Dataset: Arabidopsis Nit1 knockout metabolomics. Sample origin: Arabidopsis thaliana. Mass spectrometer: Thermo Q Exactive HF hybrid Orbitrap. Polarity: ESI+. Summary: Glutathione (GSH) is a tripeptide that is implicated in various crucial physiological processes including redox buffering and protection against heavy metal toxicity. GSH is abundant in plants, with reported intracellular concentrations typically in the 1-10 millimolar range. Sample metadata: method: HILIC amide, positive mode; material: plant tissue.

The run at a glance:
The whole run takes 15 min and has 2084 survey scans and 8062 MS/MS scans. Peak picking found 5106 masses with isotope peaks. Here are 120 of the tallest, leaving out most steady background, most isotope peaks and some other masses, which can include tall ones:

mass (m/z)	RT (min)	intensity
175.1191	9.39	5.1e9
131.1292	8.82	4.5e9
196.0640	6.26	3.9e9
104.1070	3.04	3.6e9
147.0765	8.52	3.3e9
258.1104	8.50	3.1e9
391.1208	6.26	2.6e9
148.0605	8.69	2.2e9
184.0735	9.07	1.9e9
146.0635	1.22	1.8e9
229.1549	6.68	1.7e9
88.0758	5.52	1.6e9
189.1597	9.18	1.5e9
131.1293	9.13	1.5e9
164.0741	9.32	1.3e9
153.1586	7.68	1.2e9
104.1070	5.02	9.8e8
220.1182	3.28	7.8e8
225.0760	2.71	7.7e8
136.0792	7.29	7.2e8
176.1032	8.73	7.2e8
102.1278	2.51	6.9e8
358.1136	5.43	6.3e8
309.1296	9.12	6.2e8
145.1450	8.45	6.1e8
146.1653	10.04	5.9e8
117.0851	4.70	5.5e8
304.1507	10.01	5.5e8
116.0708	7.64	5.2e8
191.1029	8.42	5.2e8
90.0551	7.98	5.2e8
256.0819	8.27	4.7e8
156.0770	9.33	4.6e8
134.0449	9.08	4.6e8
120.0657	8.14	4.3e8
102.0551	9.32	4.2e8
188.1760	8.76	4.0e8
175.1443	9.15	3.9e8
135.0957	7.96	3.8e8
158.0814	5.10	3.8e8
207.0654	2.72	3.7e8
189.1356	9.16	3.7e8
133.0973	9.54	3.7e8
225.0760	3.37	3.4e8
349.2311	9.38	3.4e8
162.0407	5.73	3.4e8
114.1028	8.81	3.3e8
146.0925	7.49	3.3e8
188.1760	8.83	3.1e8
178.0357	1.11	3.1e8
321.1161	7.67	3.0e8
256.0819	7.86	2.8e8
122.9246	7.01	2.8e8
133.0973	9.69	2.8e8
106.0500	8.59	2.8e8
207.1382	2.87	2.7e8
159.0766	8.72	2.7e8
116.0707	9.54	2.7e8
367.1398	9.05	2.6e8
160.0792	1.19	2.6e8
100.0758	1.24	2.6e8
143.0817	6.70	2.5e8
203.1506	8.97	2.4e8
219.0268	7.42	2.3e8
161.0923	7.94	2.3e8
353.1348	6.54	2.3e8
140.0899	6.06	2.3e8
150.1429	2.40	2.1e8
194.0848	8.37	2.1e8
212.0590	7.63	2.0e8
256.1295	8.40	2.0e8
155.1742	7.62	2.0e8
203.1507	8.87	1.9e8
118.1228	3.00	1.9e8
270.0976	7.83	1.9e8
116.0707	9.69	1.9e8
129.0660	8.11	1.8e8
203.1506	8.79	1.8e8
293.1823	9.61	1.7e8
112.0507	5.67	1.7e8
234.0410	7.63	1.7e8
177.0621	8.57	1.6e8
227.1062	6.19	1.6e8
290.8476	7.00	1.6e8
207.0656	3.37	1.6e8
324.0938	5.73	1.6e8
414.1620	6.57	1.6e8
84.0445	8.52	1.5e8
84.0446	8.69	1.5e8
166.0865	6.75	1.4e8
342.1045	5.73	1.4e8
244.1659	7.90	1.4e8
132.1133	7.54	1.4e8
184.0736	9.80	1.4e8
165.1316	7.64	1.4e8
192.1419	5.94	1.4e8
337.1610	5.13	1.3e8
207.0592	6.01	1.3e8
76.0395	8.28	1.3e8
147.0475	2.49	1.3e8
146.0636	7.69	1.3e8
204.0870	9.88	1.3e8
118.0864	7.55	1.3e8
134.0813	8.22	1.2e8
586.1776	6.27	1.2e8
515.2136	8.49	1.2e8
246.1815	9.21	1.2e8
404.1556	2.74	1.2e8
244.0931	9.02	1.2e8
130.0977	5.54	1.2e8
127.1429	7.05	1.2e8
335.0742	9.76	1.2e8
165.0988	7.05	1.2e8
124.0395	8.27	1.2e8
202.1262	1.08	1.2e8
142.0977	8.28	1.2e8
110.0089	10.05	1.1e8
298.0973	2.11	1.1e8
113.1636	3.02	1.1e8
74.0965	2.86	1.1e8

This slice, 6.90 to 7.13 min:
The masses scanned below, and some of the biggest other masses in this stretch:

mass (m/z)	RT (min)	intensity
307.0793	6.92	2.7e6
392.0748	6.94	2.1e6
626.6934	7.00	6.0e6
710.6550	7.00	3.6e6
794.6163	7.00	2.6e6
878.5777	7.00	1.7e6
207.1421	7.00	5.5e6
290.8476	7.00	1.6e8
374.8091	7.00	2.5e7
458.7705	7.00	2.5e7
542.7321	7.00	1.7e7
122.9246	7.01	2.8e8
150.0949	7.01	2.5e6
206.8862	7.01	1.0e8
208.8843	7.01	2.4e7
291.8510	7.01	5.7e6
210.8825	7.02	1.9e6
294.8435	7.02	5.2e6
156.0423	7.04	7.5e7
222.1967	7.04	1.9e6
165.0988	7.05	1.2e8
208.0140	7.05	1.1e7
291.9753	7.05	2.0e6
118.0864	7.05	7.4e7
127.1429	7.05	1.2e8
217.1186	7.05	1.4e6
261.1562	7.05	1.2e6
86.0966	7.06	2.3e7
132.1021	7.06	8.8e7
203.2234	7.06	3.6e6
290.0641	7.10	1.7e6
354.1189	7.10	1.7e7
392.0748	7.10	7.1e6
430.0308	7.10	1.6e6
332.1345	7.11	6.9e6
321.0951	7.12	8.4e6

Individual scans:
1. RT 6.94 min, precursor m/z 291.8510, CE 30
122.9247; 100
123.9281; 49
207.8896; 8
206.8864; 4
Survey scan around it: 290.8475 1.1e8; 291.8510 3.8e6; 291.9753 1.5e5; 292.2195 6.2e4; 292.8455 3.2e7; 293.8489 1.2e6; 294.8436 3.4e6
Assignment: Likely inorganic or metal-containing ion. (p = 0.80)

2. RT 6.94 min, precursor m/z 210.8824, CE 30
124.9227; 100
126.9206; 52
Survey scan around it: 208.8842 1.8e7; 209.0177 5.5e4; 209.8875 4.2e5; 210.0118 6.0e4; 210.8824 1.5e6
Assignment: Likely inorganic or metal-containing ion. This scan alone may not settle the call. (p = 0.78)

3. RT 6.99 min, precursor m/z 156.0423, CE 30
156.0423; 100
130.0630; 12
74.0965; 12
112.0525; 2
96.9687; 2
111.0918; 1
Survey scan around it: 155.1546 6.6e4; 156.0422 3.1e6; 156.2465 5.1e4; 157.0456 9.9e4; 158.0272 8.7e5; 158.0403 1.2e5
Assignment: Neutral losses: CO2 to 112.0525, C3H9N to 96.9687.

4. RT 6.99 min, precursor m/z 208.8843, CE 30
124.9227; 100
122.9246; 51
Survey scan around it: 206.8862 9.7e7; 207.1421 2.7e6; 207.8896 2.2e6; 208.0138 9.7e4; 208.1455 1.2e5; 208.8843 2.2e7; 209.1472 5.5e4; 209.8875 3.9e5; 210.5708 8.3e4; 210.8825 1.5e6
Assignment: Likely inorganic or metal-containing ion. This scan alone may not settle the call. (p = 0.78)

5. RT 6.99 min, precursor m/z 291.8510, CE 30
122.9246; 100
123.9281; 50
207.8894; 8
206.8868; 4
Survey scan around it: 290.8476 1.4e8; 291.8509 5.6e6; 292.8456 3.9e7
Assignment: Likely inorganic or metal-containing ion. (p = 0.80)

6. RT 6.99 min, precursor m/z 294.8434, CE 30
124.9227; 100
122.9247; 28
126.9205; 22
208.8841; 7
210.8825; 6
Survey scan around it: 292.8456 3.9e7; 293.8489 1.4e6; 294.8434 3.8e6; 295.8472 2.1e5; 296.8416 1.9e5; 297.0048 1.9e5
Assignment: Likely inorganic or metal-containing ion. (p = 0.80)

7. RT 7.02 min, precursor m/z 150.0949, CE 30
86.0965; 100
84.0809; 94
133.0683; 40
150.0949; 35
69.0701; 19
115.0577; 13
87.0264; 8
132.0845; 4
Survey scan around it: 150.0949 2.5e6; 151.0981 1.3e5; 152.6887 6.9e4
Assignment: C6H16NOS+; most likely C6H15NOS as [M+H]+. No structure assigned. (p = 0.99).
Chance of each structure for C6H15NOS [M+H]+:
  5-methylsulfinylpentan-1-amine, CS(=O)CCCCCN 32%
  not listed 68%
Assigned peaks:
  69.0701 C5H9+
  84.0809 C5H10N+
  86.0965 C5H12N+ (CH4OS lost)
  87.0264 C4H7S+
  115.0577 C6H11S+ (H2O + NH3 lost)
  133.0683 C6H13OS+ (NH3 lost)
  150.0949 C6H16NOS+ precursor

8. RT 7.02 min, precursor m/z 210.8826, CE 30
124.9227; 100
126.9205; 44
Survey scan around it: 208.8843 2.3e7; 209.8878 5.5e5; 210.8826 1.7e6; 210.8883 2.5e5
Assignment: Likely inorganic or metal-containing ion. This scan alone may not settle the call. (p = 0.78)

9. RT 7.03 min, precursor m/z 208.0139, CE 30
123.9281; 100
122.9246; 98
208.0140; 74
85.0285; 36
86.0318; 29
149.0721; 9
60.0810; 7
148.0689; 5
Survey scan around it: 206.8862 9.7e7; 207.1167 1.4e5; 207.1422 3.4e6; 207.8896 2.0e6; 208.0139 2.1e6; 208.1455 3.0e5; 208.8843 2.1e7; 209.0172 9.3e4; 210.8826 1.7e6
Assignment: No confident match or formula. The spectrum may be mixed.

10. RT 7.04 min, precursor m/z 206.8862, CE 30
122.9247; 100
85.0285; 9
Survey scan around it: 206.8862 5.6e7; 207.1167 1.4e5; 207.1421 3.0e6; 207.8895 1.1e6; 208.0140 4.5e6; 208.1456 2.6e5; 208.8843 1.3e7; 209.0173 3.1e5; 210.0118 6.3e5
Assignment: Likely inorganic or metal-containing ion. This scan alone may not settle the call. (p = 0.78)

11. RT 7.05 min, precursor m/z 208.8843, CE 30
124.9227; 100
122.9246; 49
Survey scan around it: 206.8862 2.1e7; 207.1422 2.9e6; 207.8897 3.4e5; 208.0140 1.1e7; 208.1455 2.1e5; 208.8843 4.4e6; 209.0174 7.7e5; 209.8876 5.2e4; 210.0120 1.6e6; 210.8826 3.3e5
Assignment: Likely inorganic or metal-containing ion. (p = 0.80)

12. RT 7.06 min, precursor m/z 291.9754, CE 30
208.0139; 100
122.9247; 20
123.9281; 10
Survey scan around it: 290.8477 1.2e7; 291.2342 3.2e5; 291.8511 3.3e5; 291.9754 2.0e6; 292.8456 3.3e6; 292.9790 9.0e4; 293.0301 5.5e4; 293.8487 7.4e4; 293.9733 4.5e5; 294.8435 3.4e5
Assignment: Likely inorganic or metal-containing ion. This scan alone may not settle the call. (p = 0.78)

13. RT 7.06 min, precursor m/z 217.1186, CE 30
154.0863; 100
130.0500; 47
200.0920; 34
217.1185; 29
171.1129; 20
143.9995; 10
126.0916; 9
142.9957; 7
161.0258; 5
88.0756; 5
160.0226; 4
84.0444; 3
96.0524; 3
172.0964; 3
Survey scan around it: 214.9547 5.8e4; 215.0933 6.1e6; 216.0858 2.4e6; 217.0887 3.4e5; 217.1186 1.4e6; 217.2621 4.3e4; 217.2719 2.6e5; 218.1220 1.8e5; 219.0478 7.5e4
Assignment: C9H17N2O4+; most likely C9H16N2O4 as [M+H]+. No structure assigned. (p = 0.98). Likely class: Carboxylic acids and derivatives.
Chance of each structure for C9H16N2O4 [M+H]+:
  CC(=O)C(C)NC(CCC(N)=O)C(=O)O (in silico) 8%
  5-amino-5-oxo-2-(1-oxobutan-2-ylamino)pentanoic acid, CCC(C=O)NC(CCC(N)=O)C(=O)O 7%
  5-amino-2-morpholin-4-yl-5-oxopentanoic acid, NC(=O)CCC(C(=O)O)N1CCOCC1 4%
  butyrylglutamine, CCCC(=O)NC(CCC(N)=O)C(=O)O 4%
  not listed 77%
Assigned peaks:
  88.0756 C4H10NO+ (C5H7NO3 lost)
  126.0916 C7H12NO+ (C2H5NO3 lost)
  130.0500 C5H8NO3+ (C4H9NO lost)
  154.0863 C8H12NO2+ (CH5NO2 lost)
  171.1129 C8H15N2O2+ (CH2O2 lost)
  200.0920 C9H14NO4+ (NH3 lost)
  217.1185 C9H17N2O4+ precursor

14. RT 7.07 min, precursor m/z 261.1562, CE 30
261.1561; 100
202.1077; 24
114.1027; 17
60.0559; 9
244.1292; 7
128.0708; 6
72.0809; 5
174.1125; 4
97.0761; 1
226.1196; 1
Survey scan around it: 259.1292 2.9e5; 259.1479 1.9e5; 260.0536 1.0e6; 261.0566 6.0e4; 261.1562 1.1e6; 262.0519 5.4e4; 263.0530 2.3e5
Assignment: C10H21N4O4+; most likely C10H20N4O4 as [M+H]+. No structure assigned. (p = 0.98).
Chance of each structure for C10H20N4O4 [M+H]+:
  N=C(N)NCCCCNC(CCC(=O)O)C(=O)O 24%
  not listed 76%
Assigned peaks:
  72.0809 C4H10N+ (C6H11N3O4 lost)
  114.1027 C5H12N3+ (C5H9NO4 lost)
  128.0708 C6H10NO2+ (C4H11N3O2 lost)
  174.1125 C8H16NO3+ (C2H5N3O lost)
  202.1077 C9H16NO4+ (CH5N3 lost)
  244.1292 C10H18N3O4+ (NH3 lost)
  261.1561 C10H21N4O4+ precursor

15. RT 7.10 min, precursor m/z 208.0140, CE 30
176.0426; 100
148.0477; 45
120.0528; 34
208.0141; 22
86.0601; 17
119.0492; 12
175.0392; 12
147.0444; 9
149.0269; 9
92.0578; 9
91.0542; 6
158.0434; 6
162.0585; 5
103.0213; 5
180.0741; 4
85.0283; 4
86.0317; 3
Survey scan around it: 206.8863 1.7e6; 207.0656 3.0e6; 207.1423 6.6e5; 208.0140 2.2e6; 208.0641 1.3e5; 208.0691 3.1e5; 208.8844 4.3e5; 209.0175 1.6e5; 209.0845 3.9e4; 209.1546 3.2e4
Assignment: Low-mass fragments fit 91.0542 C7H7+.

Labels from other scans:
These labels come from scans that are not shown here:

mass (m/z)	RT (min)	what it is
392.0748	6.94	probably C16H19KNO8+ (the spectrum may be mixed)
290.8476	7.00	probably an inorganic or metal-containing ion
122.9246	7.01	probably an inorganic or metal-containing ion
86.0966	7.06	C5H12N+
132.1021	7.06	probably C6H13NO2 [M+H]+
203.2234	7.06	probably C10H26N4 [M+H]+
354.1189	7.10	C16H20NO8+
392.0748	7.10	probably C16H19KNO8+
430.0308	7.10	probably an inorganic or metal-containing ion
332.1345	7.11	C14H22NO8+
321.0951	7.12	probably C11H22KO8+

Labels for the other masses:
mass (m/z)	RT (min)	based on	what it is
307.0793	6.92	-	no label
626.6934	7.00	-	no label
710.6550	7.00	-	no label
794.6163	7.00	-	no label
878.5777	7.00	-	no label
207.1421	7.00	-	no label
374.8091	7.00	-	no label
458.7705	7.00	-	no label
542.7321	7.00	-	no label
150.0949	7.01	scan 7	probably C6H15NOS [M+H]+
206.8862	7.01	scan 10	probably an inorganic or metal-containing ion
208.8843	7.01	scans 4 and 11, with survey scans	probably an isotope peak of 206.8862
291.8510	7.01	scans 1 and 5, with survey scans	probably an isotope peak of 290.8476
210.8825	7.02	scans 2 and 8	probably an inorganic or metal-containing ion
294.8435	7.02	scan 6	probably an inorganic or metal-containing ion
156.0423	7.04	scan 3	no label
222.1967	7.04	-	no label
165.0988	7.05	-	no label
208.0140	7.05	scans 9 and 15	no label
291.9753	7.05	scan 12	probably an inorganic or metal-containing ion
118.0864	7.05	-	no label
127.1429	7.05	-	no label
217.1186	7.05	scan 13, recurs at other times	probably C9H16N2O4 [M+H]+ (perhaps background, or a peak's tail)
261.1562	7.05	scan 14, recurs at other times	probably C10H20N4O4 [M+H]+ (perhaps background, or a peak's tail)
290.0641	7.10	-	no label